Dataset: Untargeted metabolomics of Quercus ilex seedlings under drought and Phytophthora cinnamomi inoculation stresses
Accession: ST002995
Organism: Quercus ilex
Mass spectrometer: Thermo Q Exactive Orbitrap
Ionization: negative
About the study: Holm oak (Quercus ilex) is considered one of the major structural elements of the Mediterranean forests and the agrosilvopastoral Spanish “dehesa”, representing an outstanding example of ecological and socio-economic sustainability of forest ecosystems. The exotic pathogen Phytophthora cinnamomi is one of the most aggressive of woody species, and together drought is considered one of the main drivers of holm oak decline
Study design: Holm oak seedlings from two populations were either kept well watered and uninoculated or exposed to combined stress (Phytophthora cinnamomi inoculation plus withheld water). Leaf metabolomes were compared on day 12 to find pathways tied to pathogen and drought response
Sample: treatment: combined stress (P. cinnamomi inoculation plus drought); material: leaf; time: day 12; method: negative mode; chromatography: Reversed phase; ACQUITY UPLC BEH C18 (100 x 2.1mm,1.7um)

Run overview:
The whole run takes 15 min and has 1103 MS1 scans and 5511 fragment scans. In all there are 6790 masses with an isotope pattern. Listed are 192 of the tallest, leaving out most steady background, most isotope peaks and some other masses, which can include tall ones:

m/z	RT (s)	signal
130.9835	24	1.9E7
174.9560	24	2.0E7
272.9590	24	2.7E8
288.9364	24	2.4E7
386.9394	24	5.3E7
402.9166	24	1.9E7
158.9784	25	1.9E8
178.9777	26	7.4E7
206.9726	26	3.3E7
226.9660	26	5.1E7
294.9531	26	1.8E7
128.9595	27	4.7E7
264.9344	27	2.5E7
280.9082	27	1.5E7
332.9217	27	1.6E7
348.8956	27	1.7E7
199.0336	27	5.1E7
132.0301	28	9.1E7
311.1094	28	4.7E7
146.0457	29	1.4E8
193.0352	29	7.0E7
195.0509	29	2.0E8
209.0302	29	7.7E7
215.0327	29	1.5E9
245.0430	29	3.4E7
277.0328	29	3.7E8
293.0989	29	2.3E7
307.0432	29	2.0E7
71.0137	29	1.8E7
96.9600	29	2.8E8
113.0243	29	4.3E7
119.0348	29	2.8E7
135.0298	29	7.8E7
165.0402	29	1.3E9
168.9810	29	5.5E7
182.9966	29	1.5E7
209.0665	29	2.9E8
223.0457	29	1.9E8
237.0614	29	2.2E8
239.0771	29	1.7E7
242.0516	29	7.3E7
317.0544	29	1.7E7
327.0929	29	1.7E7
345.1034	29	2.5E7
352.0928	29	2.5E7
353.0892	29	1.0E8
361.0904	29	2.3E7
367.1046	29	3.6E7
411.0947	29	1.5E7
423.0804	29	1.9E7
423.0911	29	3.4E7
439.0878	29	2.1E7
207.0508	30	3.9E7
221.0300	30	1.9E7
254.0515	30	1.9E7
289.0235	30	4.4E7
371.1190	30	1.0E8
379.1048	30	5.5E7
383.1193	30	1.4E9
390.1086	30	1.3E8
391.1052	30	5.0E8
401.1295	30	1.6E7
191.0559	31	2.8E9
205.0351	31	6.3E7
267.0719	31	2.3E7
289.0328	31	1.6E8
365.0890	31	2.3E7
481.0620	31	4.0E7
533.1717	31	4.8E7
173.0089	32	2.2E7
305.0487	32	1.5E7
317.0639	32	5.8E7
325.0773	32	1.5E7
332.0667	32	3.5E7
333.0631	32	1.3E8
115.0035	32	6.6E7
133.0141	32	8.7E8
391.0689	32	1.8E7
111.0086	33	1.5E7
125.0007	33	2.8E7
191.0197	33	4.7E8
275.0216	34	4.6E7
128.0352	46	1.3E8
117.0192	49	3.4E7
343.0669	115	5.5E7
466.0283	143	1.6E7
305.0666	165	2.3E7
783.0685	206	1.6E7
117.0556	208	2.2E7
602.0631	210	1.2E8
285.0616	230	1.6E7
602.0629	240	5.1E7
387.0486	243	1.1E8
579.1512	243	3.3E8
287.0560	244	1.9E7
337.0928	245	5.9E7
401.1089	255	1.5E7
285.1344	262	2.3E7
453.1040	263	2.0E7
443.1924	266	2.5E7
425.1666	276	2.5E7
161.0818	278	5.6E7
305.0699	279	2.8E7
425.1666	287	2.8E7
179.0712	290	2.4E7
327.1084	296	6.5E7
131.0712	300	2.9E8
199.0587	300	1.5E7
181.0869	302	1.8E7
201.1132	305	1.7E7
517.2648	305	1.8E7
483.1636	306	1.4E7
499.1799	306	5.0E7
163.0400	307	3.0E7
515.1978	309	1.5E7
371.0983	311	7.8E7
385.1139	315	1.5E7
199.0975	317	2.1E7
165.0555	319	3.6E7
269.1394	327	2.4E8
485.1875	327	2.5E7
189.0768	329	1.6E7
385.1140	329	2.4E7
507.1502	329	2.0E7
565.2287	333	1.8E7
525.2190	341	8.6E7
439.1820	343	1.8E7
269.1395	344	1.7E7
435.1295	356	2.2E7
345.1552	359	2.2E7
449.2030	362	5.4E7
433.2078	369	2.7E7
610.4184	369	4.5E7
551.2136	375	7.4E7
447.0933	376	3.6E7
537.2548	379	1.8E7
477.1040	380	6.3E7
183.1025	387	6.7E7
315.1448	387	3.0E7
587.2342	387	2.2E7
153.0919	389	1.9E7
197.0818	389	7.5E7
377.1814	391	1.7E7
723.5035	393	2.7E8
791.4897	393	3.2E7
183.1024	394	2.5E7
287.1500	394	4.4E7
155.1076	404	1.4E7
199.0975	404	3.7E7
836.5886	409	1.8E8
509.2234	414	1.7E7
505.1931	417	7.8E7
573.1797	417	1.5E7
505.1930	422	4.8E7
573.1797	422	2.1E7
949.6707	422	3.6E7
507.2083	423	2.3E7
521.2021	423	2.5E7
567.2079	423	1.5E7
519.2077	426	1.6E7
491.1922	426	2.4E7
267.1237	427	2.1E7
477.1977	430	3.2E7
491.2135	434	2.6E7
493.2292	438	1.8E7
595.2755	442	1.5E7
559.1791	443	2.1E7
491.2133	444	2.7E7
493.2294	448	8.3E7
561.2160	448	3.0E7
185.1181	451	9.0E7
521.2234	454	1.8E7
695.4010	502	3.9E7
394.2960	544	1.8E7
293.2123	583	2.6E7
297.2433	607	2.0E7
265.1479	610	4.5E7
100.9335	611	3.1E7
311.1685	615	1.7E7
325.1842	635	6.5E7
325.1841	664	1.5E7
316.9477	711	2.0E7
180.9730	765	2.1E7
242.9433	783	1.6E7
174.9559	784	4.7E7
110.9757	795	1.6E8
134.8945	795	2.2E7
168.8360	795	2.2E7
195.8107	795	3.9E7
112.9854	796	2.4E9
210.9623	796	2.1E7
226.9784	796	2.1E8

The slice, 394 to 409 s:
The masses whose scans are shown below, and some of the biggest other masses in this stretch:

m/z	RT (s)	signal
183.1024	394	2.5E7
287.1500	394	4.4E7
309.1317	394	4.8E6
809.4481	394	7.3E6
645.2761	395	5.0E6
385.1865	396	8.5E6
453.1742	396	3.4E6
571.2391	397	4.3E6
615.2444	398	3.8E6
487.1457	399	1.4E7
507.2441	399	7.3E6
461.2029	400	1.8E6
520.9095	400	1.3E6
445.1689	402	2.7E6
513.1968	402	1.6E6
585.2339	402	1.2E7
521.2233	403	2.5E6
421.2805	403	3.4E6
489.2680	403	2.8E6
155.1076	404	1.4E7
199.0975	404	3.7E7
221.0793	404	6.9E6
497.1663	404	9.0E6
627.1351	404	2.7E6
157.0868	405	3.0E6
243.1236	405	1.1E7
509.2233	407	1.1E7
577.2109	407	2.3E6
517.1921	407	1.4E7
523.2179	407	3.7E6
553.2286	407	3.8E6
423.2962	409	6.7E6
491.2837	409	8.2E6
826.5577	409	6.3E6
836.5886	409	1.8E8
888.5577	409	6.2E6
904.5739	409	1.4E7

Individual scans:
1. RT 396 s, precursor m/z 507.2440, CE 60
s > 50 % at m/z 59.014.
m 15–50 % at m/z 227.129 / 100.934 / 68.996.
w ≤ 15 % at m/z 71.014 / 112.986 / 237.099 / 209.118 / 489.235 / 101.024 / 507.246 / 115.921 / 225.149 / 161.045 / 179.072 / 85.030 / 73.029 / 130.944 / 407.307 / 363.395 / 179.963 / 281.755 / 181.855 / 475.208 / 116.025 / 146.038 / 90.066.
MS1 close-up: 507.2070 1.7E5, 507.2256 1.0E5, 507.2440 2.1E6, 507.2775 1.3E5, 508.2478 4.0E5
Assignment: Composition C23H39O12-; not identified further.
Fragment ions:
m/z 59.014 C2H3O2-
m/z 71.014 C3H3O2-
m/z 73.029 C3H5O2-
m/z 85.030 C4H5O2-
m/z 101.024 C4H5O3-
m/z 161.045 C6H9O5-
m/z 179.072 C10H11O3-
m/z 209.118 C12H17O3-
m/z 225.149 C13H21O3-
m/z 227.129 C12H19O4-
m/z 237.099 C9H17O7-
m/z 489.235 C23H37O11- (H2O lost)
m/z 507.246 C23H39O12- (precursor)

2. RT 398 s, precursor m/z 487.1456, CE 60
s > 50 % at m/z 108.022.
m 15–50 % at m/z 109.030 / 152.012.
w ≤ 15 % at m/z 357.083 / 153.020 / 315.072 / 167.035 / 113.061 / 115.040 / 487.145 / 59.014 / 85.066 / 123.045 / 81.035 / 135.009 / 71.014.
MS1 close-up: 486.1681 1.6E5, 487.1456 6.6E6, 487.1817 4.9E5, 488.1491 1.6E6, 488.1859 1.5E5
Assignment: Likely formula C21H28O13 ([M-H]-, ion C21H27O13-).
Fragment ions:
m/z 108.022 C6H4O2-•
m/z 109.030 C6H5O2-
m/z 113.061 C6H9O2-
m/z 115.040 C5H7O3-
m/z 152.012 C7H4O4-•
m/z 153.020 C7H5O4-
m/z 167.035 C8H7O4-
m/z 315.072 C13H15O9- (C8H12O4 lost)
m/z 357.083 C15H17O10- (C6H10O3 lost)
m/z 487.145 C21H27O13- (precursor)

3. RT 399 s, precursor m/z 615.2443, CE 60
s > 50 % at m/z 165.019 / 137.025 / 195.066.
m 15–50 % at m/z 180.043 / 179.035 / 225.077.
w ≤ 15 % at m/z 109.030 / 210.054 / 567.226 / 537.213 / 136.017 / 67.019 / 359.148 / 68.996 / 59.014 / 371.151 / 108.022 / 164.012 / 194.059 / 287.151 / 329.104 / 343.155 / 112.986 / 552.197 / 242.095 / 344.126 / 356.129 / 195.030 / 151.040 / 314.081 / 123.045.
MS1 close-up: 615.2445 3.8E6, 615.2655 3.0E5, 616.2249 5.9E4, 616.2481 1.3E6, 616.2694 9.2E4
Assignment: Likely formula C32H40O12 ([M-H]-, ion C32H39O12-).
Candidates for C32H40O12 [M-H]-, with the chance of each:
COc1cc(C(O)C(CO)Oc2c(OC)cc(C3Oc4c(OC)cc(CCCO)cc4C3CO)cc2OC)cc(OC)c1O (in silico), p=0.14
something else, p=0.86
Fragment ions:
m/z 59.014 C2H3O2-
m/z 67.019 C4H3O-
m/z 109.030 C6H5O2-
m/z 137.025 C7H5O3-
m/z 165.019 C8H5O4-
m/z 179.035 C9H7O4-
m/z 180.043 C9H8O4-•
m/z 195.066 C10H11O4-
m/z 225.077 C11H13O5-
m/z 287.151 C14H23O6-
m/z 371.151 C21H23O6-
m/z 537.213 C30H33O9- (C2H6O3 lost)

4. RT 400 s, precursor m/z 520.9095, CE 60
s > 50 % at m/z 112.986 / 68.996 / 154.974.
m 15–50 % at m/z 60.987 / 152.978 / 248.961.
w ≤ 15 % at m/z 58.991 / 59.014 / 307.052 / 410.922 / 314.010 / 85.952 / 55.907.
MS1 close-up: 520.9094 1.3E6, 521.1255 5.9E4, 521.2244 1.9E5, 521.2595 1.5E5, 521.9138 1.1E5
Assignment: Likely inorganic or metal-containing ion.

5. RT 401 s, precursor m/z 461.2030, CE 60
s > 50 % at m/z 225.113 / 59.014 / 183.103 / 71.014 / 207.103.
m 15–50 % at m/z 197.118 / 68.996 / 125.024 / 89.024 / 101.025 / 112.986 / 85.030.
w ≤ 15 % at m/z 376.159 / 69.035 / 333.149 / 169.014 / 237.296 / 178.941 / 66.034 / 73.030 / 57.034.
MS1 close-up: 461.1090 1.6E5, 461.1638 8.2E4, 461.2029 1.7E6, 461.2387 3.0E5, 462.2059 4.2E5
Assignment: Composition C21H33O11-; not identified further.
Fragment ions:
m/z 57.034 C3H5O-
m/z 59.014 C2H3O2-
m/z 69.035 C4H5O-
m/z 71.014 C3H3O2-
m/z 73.030 C3H5O2-
m/z 85.030 C4H5O2-
m/z 89.024 C3H5O3-
m/z 101.025 C4H5O3-
m/z 125.024 C6H5O3-
m/z 169.014 C7H5O5-
m/z 183.103 C10H15O3-
m/z 197.118 C11H17O3-
m/z 207.103 C12H15O3-
m/z 225.113 C12H17O4-

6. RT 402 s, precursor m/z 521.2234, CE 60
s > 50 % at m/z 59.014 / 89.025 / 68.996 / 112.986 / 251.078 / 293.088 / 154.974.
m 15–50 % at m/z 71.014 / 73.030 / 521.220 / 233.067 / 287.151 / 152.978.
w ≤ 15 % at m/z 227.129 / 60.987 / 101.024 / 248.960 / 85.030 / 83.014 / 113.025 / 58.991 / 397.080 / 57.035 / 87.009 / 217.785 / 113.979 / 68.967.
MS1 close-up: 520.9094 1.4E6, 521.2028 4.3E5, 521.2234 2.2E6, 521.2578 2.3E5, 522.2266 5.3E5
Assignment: Composition C23H37O13-; not identified further.
Fragment ions:
m/z 57.035 C3H5O-
m/z 59.014 C2H3O2-
m/z 71.014 C3H3O2-
m/z 73.030 C3H5O2-
m/z 83.014 C4H3O2-
m/z 85.030 C4H5O2-
m/z 87.009 C3H3O3-
m/z 89.025 C3H5O3-
m/z 101.024 C4H5O3-
m/z 113.025 C5H5O3-
m/z 227.129 C12H19O4-
m/z 233.067 C9H13O7-
m/z 251.078 C9H15O8-
m/z 287.151 C14H23O6-
m/z 293.088 C11H17O9-
m/z 521.220 C23H37O13- (precursor)

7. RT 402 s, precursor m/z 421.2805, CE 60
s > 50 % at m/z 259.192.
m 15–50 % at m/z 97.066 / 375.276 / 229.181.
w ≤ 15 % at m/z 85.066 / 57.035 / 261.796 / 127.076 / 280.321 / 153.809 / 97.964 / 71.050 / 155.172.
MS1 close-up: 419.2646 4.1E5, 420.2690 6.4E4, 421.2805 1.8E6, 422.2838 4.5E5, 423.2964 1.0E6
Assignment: Composition C21H41O8-; not identified further. Likely class: Prenol lipids.
Fragment ions:
m/z 57.035 C3H5O-
m/z 71.050 C4H7O-
m/z 85.066 C5H9O-
m/z 97.066 C6H9O-
m/z 127.076 C7H11O2-
m/z 229.181 C13H25O3- (C8H16O5 lost)
m/z 259.192 C14H27O4- (C7H14O4 lost)
m/z 375.276 C20H39O6- (CH2O2 lost)

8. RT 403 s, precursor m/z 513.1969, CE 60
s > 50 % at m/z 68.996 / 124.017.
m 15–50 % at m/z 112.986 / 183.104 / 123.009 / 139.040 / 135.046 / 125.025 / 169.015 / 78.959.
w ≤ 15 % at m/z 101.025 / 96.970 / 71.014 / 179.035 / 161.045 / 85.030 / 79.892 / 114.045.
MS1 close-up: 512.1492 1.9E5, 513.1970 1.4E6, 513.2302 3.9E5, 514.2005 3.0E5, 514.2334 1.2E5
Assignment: Ion formula probably C24H33O12-.
Fragment ions:
m/z 71.014 C3H3O2-
m/z 85.030 C4H5O2-
m/z 101.025 C4H5O3-
m/z 124.017 C6H4O3-•
m/z 125.025 C6H5O3-
m/z 135.046 C8H7O2-
m/z 139.040 C7H7O3-
m/z 161.045 C6H9O5-
m/z 169.015 C7H5O5-
m/z 179.035 C9H7O4-
m/z 183.104 C10H15O3-

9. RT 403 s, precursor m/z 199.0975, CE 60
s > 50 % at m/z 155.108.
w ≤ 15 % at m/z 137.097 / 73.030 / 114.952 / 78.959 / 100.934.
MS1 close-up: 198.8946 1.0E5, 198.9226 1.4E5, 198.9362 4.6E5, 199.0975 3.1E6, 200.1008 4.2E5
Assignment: Likely formula C10H16O4 ([M-H]-, ion C10H15O4-).
Candidates for C10H16O4 [M-H]-, with the chance of each:
2,7-dimethyloct-4-enedioic acid, CC(CC=CCC(C)C(=O)O)C(=O)O, p=0.19
2,6R-Dimethyl-2E-octen-1,8-dioic acid, CC(=CCCC(C)CC(=O)O)C(=O)O, p=0.06
2,4,6-trimethylhept-2-enedioic acid, CC(=CC(C)CC(C)C(=O)O)C(=O)O, p=0.03
something else, p=0.72
Fragment ions:
m/z 73.030 C3H5O2- (C7H10O2 lost)
m/z 137.097 C9H13O- (CH2O3 lost)
m/z 155.108 C9H15O2- (CO2 lost)

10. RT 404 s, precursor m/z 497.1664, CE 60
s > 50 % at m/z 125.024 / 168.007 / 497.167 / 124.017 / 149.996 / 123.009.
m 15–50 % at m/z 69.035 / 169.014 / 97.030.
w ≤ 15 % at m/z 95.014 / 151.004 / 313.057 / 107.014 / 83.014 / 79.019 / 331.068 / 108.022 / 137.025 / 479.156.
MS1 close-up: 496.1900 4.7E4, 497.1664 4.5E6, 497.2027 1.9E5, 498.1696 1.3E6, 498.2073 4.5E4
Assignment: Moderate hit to cypellocarpin A, CC(C)(O)C1CC=C(C(=O)OCC2OC(Oc3cc(C(=O)O)cc(O)c3O)C(O)C(O)C2O)CC1; C23H30O12 as [M-H]-. The formula is firmer than the structure. Ambiguous: Eucalmaidin B (CC(C)(O)C1CC=C(C(=O)OCC2OC(Oc3c(O)cc(C(=O)O)cc3O)C(O)C(O)C2O)CC1) fits too. (Phenylpropanoids and polyketides > Tannins).
Fragment ions:
m/z 69.035 C4H5O-
m/z 79.019 C5H3O-
m/z 95.014 C5H3O2-
m/z 97.030 C5H5O2-
m/z 124.017 C6H4O3-•
m/z 125.024 C6H5O3-
m/z 168.007 C7H4O5-•
m/z 169.014 C7H5O5-
m/z 497.167 C23H29O12- (precursor)

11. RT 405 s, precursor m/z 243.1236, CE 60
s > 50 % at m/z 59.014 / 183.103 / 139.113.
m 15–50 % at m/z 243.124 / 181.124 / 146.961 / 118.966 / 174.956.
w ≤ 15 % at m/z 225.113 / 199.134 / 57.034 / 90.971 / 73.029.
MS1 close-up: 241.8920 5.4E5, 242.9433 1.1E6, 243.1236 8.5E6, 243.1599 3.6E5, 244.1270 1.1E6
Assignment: Composition C12H19O5-; not identified further.
Fragment ions:
m/z 57.034 C3H5O- (C9H14O4 lost)
m/z 59.014 C2H3O2- (C10H16O3 lost)
m/z 139.113 C9H15O- (C3H4O4 lost)
m/z 181.124 C11H17O2- (CH2O3 lost)
m/z 183.103 C10H15O3- (C2H4O2 lost)
m/z 199.134 C11H19O3- (CO2 lost)
m/z 225.113 C12H17O4- (H2O lost)
m/z 243.124 C12H19O5- (precursor)

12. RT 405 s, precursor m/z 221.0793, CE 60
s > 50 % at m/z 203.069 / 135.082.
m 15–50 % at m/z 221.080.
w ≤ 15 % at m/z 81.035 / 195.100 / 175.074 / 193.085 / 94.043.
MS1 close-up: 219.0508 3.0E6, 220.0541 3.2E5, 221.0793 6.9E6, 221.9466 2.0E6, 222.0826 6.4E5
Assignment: Appears at about the same time as scan 9, and together they fit one molecule, C10H16O4, as [M-H]- there and [M+Na-2H]- here. The ion is then C10H14NaO4-.
Fragment ions:
m/z 81.035 C5H5O- (C5H9NaO3 lost)
m/z 135.082 C9H11O- (CH3NaO3 lost)
m/z 203.069 C10H12NaO3- (H2O lost)
m/z 221.080 C10H14NaO4- (precursor)

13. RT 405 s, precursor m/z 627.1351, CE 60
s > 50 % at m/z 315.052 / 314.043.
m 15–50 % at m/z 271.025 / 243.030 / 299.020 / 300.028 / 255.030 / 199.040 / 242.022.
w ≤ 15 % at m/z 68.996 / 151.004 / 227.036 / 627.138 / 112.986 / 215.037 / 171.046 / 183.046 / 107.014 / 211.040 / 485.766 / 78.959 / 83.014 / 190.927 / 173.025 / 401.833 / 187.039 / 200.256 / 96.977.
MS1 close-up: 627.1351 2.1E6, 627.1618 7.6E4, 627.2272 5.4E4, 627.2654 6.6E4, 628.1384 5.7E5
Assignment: Likely formula C30H28O15 ([M-H]-, ion C30H27O15-).
Fragment ions:
m/z 83.014 C4H3O2-
m/z 171.046 C11H7O2-
m/z 183.046 C12H7O2-
m/z 199.040 C12H7O3-
m/z 211.040 C13H7O3-
m/z 227.036 C13H7O4-
m/z 243.030 C13H7O5-
m/z 300.028 C15H8O7-•
m/z 314.043 C16H10O7-•
m/z 315.052 C16H11O7-
m/z 627.138 C30H27O15- (precursor)

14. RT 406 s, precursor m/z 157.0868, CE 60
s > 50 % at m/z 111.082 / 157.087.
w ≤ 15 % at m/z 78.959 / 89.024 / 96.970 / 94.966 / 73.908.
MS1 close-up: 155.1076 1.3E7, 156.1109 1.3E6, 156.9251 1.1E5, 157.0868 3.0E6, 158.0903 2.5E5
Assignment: Composition C8H13O3-; not identified further.
Fragment ions:
m/z 89.024 C3H5O3- (C5H8 lost)
m/z 111.082 C7H11O- (CH2O2 lost)
m/z 157.087 C8H13O3- (precursor)

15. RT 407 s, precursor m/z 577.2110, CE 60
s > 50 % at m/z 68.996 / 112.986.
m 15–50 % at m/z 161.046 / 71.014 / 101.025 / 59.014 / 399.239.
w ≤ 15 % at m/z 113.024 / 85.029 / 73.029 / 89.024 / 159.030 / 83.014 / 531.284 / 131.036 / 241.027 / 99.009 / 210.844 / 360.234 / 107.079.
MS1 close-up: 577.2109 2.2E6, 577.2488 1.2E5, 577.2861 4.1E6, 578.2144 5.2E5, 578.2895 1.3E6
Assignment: Composition C23H38NaO15-; not identified further. This ion alone may not settle the call.
Fragment ions:
m/z 59.014 C2H3O2-
m/z 68.996 CH2NaO2-
m/z 71.014 C3H3O2-
m/z 73.029 C3H5O2-
m/z 85.029 C4H5O2-
m/z 89.024 C3H5O3-
m/z 101.025 C4H5O3-
m/z 112.986 C2H2NaO4-
m/z 113.024 C5H5O3-
m/z 159.030 C6H7O5-
m/z 161.046 C6H9O5-

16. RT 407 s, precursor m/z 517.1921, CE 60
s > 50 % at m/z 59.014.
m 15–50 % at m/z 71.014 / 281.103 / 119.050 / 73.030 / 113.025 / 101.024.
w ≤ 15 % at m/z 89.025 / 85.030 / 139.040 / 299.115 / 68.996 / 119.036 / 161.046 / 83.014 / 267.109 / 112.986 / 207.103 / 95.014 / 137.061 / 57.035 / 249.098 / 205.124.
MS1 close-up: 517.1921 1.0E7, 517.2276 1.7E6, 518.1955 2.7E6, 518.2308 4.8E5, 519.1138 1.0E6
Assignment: Composition C23H33O13-; not identified further.
Fragment ions:
m/z 59.014 C2H3O2-
m/z 71.014 C3H3O2-
m/z 73.030 C3H5O2-
m/z 83.014 C4H3O2-
m/z 85.030 C4H5O2-
m/z 89.025 C3H5O3-
m/z 101.024 C4H5O3-
m/z 113.025 C5H5O3-
m/z 119.036 C4H7O4-
m/z 119.050 C8H7O-
m/z 139.040 C7H7O3-
m/z 161.046 C6H9O5-
m/z 267.109 C10H19O8-
m/z 281.103 C14H17O6-
m/z 299.115 C14H19O7-

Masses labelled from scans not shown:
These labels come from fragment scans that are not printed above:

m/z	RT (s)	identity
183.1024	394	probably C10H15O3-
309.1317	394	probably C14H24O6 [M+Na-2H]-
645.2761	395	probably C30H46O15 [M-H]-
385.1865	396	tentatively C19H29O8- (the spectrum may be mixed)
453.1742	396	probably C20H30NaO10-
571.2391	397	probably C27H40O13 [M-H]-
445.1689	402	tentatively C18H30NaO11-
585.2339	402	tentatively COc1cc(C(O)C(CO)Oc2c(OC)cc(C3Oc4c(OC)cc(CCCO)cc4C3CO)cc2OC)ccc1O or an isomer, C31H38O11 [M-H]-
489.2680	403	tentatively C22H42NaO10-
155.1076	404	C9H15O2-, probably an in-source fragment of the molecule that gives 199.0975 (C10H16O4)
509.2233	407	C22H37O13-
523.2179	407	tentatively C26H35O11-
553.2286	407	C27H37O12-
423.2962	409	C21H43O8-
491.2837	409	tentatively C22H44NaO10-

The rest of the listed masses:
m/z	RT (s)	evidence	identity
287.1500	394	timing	probably [M-H]- of the molecule that gives 309.1317 (C14H24O6)
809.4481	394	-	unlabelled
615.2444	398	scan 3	probably C32H40O12 [M-H]-
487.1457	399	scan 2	probably C21H28O13 [M-H]-
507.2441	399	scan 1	C23H39O12-
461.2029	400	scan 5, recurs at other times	C21H33O11- (perhaps background, or a peak's tail)
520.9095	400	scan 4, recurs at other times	probably an inorganic or metal-containing ion (perhaps background, or a peak's tail)
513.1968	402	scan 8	tentatively C24H33O12-
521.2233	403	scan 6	C23H37O13-
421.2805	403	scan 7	C21H41O8-
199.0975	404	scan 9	probably C10H16O4 [M-H]-
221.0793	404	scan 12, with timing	probably [M+Na-2H]- of the molecule that gives 199.0975 (C10H16O4)
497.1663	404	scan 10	tentatively cypellocarpin A or an isomer, C23H30O12 [M-H]-
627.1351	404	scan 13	probably C30H28O15 [M-H]-
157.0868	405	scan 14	C8H13O3-
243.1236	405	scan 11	C12H19O5-
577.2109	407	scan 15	probably C23H38NaO15-
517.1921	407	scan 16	C23H33O13-
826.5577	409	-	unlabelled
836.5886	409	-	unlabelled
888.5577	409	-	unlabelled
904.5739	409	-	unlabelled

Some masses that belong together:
- At 394 s, 2 masses probably come from one molecule, C14H24O6: 309.1317 [M+Na-2H]- and 287.1500 [M-H]-.
- At 404 s, 3 masses probably come from one molecule, C10H16O4: 199.0975 [M-H]-, 221.0793 [M+Na-2H]- and 155.1076 fragment.